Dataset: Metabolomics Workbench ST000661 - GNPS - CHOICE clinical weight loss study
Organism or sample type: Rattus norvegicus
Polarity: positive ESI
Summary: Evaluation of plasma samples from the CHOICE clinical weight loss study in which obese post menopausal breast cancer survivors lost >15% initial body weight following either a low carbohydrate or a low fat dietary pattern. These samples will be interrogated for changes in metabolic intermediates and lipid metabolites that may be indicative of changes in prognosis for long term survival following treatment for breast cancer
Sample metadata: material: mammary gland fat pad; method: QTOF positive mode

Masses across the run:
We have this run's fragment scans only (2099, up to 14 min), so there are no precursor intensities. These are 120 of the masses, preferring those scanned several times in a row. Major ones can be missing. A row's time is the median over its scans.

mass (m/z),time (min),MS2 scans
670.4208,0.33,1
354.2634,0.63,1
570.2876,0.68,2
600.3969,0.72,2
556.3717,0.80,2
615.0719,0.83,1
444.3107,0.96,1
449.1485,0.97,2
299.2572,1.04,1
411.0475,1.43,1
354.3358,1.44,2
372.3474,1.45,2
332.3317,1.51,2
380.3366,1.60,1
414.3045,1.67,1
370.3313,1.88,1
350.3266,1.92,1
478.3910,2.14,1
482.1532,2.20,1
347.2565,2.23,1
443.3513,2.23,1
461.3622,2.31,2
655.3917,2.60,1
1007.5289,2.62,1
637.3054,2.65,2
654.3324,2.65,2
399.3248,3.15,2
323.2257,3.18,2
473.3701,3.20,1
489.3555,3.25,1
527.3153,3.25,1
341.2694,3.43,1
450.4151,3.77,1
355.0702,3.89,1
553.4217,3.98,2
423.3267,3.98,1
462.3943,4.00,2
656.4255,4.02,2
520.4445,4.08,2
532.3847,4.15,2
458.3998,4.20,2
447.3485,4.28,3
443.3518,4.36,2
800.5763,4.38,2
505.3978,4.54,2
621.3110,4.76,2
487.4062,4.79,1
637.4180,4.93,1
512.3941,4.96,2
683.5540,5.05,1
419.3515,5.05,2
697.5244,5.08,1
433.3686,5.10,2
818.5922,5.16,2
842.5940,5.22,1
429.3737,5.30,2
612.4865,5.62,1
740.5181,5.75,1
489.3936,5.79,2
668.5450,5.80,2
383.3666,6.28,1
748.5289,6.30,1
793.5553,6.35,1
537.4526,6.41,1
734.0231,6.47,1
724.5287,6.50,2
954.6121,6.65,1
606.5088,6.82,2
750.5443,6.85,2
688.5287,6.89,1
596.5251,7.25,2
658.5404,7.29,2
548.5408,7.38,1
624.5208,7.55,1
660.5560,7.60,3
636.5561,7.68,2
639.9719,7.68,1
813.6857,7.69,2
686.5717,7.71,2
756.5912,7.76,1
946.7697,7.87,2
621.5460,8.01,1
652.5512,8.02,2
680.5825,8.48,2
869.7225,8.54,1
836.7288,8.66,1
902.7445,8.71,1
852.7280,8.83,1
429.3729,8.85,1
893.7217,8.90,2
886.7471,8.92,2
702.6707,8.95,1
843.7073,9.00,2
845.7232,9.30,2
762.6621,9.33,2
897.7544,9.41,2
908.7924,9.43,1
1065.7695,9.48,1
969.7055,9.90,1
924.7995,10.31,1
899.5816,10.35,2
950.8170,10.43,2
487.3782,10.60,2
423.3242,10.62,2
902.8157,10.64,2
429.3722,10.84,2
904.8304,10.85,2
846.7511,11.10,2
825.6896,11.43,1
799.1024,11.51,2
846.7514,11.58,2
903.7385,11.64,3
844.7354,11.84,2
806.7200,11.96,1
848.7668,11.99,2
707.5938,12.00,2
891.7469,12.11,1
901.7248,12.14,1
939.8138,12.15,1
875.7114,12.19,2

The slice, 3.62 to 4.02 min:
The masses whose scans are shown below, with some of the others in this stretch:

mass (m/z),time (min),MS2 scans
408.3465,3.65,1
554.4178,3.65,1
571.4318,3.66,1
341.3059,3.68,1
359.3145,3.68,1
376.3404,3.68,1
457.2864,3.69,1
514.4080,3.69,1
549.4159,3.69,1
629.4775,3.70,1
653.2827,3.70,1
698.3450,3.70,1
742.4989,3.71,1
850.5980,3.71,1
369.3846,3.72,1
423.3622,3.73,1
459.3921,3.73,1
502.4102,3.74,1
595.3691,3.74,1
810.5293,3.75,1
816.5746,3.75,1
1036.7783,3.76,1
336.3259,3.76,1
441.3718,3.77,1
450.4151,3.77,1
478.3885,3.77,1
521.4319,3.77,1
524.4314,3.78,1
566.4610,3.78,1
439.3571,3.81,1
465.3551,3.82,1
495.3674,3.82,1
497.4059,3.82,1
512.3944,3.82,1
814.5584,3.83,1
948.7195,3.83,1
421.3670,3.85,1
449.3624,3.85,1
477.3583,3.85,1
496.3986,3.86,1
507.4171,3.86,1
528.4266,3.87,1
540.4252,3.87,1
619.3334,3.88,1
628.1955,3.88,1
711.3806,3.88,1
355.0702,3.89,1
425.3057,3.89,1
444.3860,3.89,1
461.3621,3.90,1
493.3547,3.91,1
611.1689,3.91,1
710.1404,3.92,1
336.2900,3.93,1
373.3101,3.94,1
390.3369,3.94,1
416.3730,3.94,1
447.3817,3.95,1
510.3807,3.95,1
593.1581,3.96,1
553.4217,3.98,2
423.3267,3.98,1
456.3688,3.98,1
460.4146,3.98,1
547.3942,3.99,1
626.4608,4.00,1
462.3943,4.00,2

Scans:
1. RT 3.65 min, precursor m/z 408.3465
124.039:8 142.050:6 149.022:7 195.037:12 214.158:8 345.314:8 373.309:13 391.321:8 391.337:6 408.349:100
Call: Ion formula probably C25H46NO3+.

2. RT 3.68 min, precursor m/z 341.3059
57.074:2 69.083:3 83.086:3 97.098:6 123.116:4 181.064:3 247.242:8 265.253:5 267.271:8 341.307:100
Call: Likely formula C21H40O3 ([M+H]+, ion C21H41O3+). Confidence 0.83.
Peak formulas, by exact mass:
- 83.086 C6H11+
- 123.116 C9H15+
- 247.242 C18H31+
- 265.253 C18H33O+
- 267.271 C18H35O+
- 341.307 C21H41O3+ (precursor)

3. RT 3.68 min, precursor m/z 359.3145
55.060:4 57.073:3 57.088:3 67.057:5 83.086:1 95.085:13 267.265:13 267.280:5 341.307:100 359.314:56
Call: Likely the lipid MG 18:0 (C21H42O4, [M+H]+). Confidence 0.73.
Peak formulas, by exact mass:
- 95.085 C7H11+
- 341.307 C21H41O3+
- 359.314 C21H43O4+ (precursor)

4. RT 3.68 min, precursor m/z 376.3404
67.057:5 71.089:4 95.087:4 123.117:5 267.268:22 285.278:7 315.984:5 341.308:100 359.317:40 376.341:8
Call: Comes out with scan 3, and together they fit one molecule, C21H42O4, as [M+H]+ there and [M+NH4]+ here. So this ion is probably C21H46NO4+.

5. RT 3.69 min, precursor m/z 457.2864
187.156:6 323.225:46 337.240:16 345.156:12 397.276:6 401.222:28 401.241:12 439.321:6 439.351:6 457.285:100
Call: Ion formula probably C28H42O3P+. A better scan would help confirm this.

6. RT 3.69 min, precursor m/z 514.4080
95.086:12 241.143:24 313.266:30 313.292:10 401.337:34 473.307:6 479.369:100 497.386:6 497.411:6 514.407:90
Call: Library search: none. No formula scored well. Losses from the precursor: H2O + NH3 to 479.369. By mass alone: 95.086 C7H11+.

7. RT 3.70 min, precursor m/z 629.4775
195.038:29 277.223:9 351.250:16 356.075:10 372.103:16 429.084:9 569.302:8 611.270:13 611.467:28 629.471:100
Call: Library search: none. No formula scored well. Losses from the precursor: H2O to 611.467.

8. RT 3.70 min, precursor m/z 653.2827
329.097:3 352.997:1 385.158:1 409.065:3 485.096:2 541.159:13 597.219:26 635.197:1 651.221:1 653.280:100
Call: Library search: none. Tentative formulas, best first: C36H40F3N2O6+ 0.41. Losses from the precursor: C4H8 to 597.219.

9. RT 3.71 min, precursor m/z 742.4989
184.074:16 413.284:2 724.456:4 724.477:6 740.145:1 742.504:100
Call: Tentatively the lipid PC 32:4;O (C40H72NO9P, [M+H]+). Confidence 0.64.
Peak formulas, by exact mass:
- 184.074 C5H15NO4P+
- 413.284 C23H42O4P+
- 742.504 C40H73NO9P+ (precursor)

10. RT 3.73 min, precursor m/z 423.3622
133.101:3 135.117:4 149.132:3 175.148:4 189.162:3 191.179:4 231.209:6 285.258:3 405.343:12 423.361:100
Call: Ion formula probably C30H47O+. The call may need more than this one scan. Confidence 0.53.
Peak formulas, by exact mass:
- 133.101 C10H13+
- 135.117 C10H15+
- 149.132 C11H17+
- 175.148 C13H19+
- 191.179 C14H23+
- 285.258 C21H33+
- 423.361 C30H47O+ (precursor)

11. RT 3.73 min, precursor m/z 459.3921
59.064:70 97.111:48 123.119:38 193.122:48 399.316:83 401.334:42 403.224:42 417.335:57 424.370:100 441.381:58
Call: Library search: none. No formula scored well. Losses from the precursor: H2O to 441.381.

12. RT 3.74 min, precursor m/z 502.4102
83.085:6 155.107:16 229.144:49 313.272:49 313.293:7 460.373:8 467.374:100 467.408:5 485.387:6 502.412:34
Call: The ion is C28H56NO6+. Confidence 1.00. Likely class: Glycerolipids.
Peak formulas, by exact mass:
- 83.085 C6H11+
- 155.107 C9H15O2+
- 229.144 C12H21O4+
- 313.272 C19H37O3+
- 467.374 C28H51O5+
- 485.387 C28H53O6+
- 502.412 C28H56NO6+ (precursor)

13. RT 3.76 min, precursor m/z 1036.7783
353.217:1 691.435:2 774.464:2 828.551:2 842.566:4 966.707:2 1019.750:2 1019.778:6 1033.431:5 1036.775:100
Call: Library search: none. No formula scored well. Losses from the precursor: NH3 to 1019.750.

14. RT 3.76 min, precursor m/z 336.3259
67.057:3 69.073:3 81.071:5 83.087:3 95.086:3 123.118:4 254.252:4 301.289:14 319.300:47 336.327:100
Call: The ion is C22H42NO+. Confidence 0.98.
Peak formulas, by exact mass:
- 81.071 C6H9+
- 83.087 C6H11+
- 95.086 C7H11+
- 301.289 C22H37+
- 319.300 C22H39O+
- 336.327 C22H42NO+ (precursor)

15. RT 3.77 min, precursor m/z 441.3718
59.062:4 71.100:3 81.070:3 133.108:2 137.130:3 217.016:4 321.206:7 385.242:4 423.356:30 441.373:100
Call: Ion formula probably C30H49O2+.

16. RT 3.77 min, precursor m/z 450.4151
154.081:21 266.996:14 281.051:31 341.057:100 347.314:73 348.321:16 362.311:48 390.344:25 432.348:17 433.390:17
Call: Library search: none. No formula scored well. Losses from the precursor: NH3 to 433.390.

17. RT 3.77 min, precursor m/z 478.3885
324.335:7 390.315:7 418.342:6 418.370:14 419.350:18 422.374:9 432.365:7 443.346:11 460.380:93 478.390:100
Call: Ion formula probably C29H52NO4+. Confidence 0.79.
Peak formulas, by exact mass:
- 390.315 C28H40N+
- 418.370 C27H48NO2+
- 419.350 C27H47O3+
- 460.380 C29H50NO3+
- 478.390 C29H52NO4+ (precursor)

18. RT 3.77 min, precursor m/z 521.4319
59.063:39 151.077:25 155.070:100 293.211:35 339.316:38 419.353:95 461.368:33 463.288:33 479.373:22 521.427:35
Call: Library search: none. No formula scored well.

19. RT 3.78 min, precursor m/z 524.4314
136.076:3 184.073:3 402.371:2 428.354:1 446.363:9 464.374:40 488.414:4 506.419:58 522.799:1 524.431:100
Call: Ion formula probably C31H58NO5+. Confidence 0.73.
Peak formulas, by exact mass:
- 136.076 C8H10NO+
- 446.363 C28H48NO3+
- 464.374 C28H50NO4+
- 506.419 C31H56NO4+
- 524.431 C31H58NO5+ (precursor)

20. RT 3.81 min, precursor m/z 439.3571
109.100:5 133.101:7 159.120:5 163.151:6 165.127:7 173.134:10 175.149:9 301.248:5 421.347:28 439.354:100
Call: The ion is C30H47O2+. Confidence 0.99.
Peak formulas, by exact mass:
- 133.101 C10H13+
- 165.127 C11H17O+
- 175.149 C13H19+
- 421.347 C30H45O+
- 439.354 C30H47O2+ (precursor)

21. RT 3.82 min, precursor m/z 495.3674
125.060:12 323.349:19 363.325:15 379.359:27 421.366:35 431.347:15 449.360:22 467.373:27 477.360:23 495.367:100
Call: Ion formula probably C29H51O6+. Confidence 0.54.
Peak formulas, by exact mass:
- 125.060 C7H9O2+
- 363.325 C24H43O2+
- 379.359 C25H47O2+
- 421.366 C27H49O3+
- 449.360 C28H49O4+
- 467.373 C28H51O5+
- 477.360 C29H49O5+
- 495.367 C29H51O6+ (precursor)

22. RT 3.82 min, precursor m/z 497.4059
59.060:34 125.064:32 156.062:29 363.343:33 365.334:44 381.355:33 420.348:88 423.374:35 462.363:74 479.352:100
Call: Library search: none. No formula scored well. By mass alone: 59.060 C2H7N2+.

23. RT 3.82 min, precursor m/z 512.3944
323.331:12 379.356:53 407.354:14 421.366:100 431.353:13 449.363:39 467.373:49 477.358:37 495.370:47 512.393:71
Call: Likely formula C29H50O6 ([M+NH4]+, ion C29H54NO6+). Confidence 0.88.
Peak formulas, by exact mass:
- 323.331 C22H43O+
- 379.356 C25H47O2+
- 407.354 C26H47O3+
- 421.366 C27H49O3+
- 431.353 C28H47O3+
- 449.363 C28H49O4+
- 467.373 C28H51O5+
- 477.358 C29H49O5+
- 495.370 C29H51O6+
- 512.393 C29H54NO6+ (precursor)

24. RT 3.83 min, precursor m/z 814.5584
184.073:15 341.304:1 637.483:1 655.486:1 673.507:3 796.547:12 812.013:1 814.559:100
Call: Ion formula probably C44H81NO10P+. Confidence 0.83. Likely class: Glycerophospholipids.
Peak formulas, by exact mass:
- 184.073 C5H15NO4P+
- 341.304 C21H41O3+
- 655.486 C41H68O4P+
- 796.547 C44H79NO9P+
- 814.559 C44H81NO10P+ (precursor)

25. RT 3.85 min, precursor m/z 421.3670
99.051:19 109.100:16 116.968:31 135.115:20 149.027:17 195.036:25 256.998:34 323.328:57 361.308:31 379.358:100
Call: Ion formula probably C27H49O3+.

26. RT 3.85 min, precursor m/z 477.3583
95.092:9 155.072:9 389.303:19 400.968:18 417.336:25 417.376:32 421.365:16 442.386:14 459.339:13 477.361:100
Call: Ion formula probably C29H49O5+.

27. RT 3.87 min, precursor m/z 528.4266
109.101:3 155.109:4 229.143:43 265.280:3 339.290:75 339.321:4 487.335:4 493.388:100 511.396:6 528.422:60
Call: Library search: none. Tentative formulas, best first: C30H58NO6+ 0.77. Assuming C30H58NO6+: fragment formulas: 493.388 C30H53O5+, 339.290 C21H39O3+, 229.143 C12H21O4+. Losses from the precursor: H2O + NH3 to 493.388.

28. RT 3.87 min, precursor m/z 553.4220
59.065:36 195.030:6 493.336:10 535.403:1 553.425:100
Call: Ion formula probably C31H57N2O6+. Another ion of the same compound would help confirm this.

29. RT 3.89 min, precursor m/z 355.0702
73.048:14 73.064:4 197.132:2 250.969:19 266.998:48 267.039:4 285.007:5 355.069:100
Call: Reads as siloxane background ion. Confidence 0.95.

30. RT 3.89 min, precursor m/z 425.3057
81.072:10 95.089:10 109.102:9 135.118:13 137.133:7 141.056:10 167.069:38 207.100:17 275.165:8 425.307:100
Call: The ion is C28H41O3+. A better scan would help confirm this.

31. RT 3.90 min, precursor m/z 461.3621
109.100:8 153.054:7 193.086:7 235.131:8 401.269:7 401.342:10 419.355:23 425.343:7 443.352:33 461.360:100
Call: The ion is C29H49O4+. Confidence 0.98.
Peak formulas, by exact mass:
- 109.100 C8H13+
- 153.054 C8H9O3+
- 193.086 C11H13O3+
- 401.342 C27H45O2+
- 419.355 C27H47O3+
- 425.343 C29H45O2+
- 443.352 C29H47O3+
- 461.360 C29H49O4+ (precursor)

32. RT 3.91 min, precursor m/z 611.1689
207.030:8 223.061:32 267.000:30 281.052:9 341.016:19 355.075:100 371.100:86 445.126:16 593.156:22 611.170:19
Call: Reads as siloxane background ion. Confidence 0.95.

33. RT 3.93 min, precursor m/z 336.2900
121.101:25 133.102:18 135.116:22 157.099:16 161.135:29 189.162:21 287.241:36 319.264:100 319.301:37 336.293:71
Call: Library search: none. No formula scored well. Losses from the precursor: NH3 to 319.264. By mass alone: 133.102 C10H13+, 121.101 C9H13+.

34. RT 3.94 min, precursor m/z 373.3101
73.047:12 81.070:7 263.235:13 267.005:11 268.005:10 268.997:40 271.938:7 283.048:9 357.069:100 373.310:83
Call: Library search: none. No formula scored well. By mass alone: 81.070 C6H9+.

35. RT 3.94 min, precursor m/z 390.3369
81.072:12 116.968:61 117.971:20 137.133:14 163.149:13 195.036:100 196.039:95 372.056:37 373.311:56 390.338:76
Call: Ion formula probably C25H44NO2+.

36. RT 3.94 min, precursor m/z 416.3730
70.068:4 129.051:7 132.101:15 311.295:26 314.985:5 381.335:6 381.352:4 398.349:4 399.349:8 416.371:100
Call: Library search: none. Tentative formulas, best first: C24H50NO4+ 0.83. Assuming C24H50NO4+: assigned ions: 399.349 C24H47O4+, 381.335 C24H45O3+, 311.295 C20H39O2+. Losses from the precursor: NH3 to 399.349, H2O + NH3 to 381.335.

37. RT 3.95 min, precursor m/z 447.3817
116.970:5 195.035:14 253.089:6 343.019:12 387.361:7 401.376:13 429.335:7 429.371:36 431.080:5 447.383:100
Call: Ion formula probably C29H51O3+.

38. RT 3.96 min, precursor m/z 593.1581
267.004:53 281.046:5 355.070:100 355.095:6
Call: Reads as siloxane background ion. A better scan would help confirm this. Confidence 0.93.

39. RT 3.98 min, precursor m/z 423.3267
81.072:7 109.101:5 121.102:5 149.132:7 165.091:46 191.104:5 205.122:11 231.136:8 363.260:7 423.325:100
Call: The ion is C29H43O2+. Confidence 1.00.
Peak formulas, by exact mass:
- 109.101 C8H13+
- 121.102 C9H13+
- 149.132 C11H17+
- 165.091 C10H13O2+
- 205.122 C13H17O2+
- 423.325 C29H43O2+ (precursor)

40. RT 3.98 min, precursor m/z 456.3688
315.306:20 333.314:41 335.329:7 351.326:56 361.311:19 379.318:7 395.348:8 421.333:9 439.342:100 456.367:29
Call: Likely formula C26H46O5 ([M+NH4]+, ion C26H50NO5+). Confidence 0.99. Likely class: Fatty Acyls.
Chance of each structure for C26H46O5 [M+NH4]+:
- CCCCCCCCCCCCCCCCCC=C1CC(CO)(COC(C)=O)OC1=O, p=46%
- not listed, p=54%
Peak formulas, by exact mass:
- 315.306 C23H39+
- 333.314 C23H41O+
- 335.329 C23H43O+
- 351.326 C23H43O2+
- 361.311 C24H41O2+
- 421.333 C26H45O4+
- 439.342 C26H47O5+
- 456.367 C26H50NO5+ (precursor)

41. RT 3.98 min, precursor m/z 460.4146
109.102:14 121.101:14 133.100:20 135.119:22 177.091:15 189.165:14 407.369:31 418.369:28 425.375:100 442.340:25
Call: The ion is C30H54NO2+. Confidence 1.00.
Peak formulas, by exact mass:
- 109.102 C8H13+
- 121.101 C9H13+
- 133.100 C10H13+
- 177.091 C11H13O2+
- 189.165 C14H21+
- 407.369 C30H47+
- 418.369 C27H48NO2+

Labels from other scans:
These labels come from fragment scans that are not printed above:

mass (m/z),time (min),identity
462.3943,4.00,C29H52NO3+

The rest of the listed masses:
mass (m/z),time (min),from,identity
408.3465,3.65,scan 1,tentatively C25H46NO3+
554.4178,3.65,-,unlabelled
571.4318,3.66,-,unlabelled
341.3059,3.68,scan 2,probably C21H40O3 [M+H]+
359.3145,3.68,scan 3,"likely MG 18:0, C21H42O4 [M+H]+"
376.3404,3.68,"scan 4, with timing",probably [M+NH4]+ of the molecule that gives 359.3145 (likely MG 18:0)
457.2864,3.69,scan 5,tentatively C28H42O3P+
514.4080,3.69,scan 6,unlabelled
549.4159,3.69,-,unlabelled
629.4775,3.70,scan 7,unlabelled
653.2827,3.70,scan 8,unlabelled
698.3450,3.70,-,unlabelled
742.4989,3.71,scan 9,"tentatively PC 32:4;O, C40H72NO9P [M+H]+"
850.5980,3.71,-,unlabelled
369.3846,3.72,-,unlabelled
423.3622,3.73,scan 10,tentatively C30H47O+
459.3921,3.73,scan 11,unlabelled
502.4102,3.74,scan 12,C28H56NO6+
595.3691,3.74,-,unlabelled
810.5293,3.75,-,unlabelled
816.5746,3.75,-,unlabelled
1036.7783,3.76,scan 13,unlabelled
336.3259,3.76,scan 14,C22H42NO+
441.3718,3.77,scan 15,tentatively C30H49O2+
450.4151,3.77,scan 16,unlabelled
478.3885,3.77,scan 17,tentatively C29H52NO4+
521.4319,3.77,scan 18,unlabelled
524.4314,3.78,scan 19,tentatively C31H58NO5+
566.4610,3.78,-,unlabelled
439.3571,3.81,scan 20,C30H47O2+
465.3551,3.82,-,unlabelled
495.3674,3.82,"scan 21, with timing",probably [M+H]+ of the molecule that gives 512.3944 (C29H50O6)
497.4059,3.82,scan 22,unlabelled
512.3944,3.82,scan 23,probably C29H50O6 [M+NH4]+
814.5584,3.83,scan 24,tentatively C44H81NO10P+
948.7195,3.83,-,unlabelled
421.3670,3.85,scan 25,tentatively C27H49O3+
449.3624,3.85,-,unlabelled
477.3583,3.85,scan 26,tentatively C29H49O5+
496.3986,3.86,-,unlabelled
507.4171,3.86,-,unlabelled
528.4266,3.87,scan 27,unlabelled
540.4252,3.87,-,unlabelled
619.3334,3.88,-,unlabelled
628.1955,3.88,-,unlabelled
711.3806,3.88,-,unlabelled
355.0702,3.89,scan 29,probably a siloxane background ion
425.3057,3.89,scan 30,probably C28H41O3+
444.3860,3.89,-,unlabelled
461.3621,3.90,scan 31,C29H49O4+
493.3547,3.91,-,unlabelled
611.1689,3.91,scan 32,probably a siloxane background ion
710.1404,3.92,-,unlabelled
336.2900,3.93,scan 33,unlabelled
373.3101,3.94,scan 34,unlabelled
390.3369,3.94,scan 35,tentatively C25H44NO2+
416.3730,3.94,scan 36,unlabelled
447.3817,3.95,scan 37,tentatively C29H51O3+
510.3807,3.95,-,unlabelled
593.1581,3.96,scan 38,probably a siloxane background ion
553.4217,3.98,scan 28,tentatively C31H57N2O6+
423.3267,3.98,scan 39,C29H43O2+
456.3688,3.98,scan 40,probably C26H46O5 [M+NH4]+
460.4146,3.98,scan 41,C30H54NO2+
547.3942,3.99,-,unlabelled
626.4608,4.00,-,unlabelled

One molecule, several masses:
- At 3.68 min, 2 masses probably come from one molecule, likely MG 18:0 (C21H42O4): 359.3145 [M+H]+ and 376.3404 [M+NH4]+.
- At 3.82 min, 2 masses probably come from one molecule, C29H50O6: 512.3944 [M+NH4]+ and 495.3674 [M+H]+.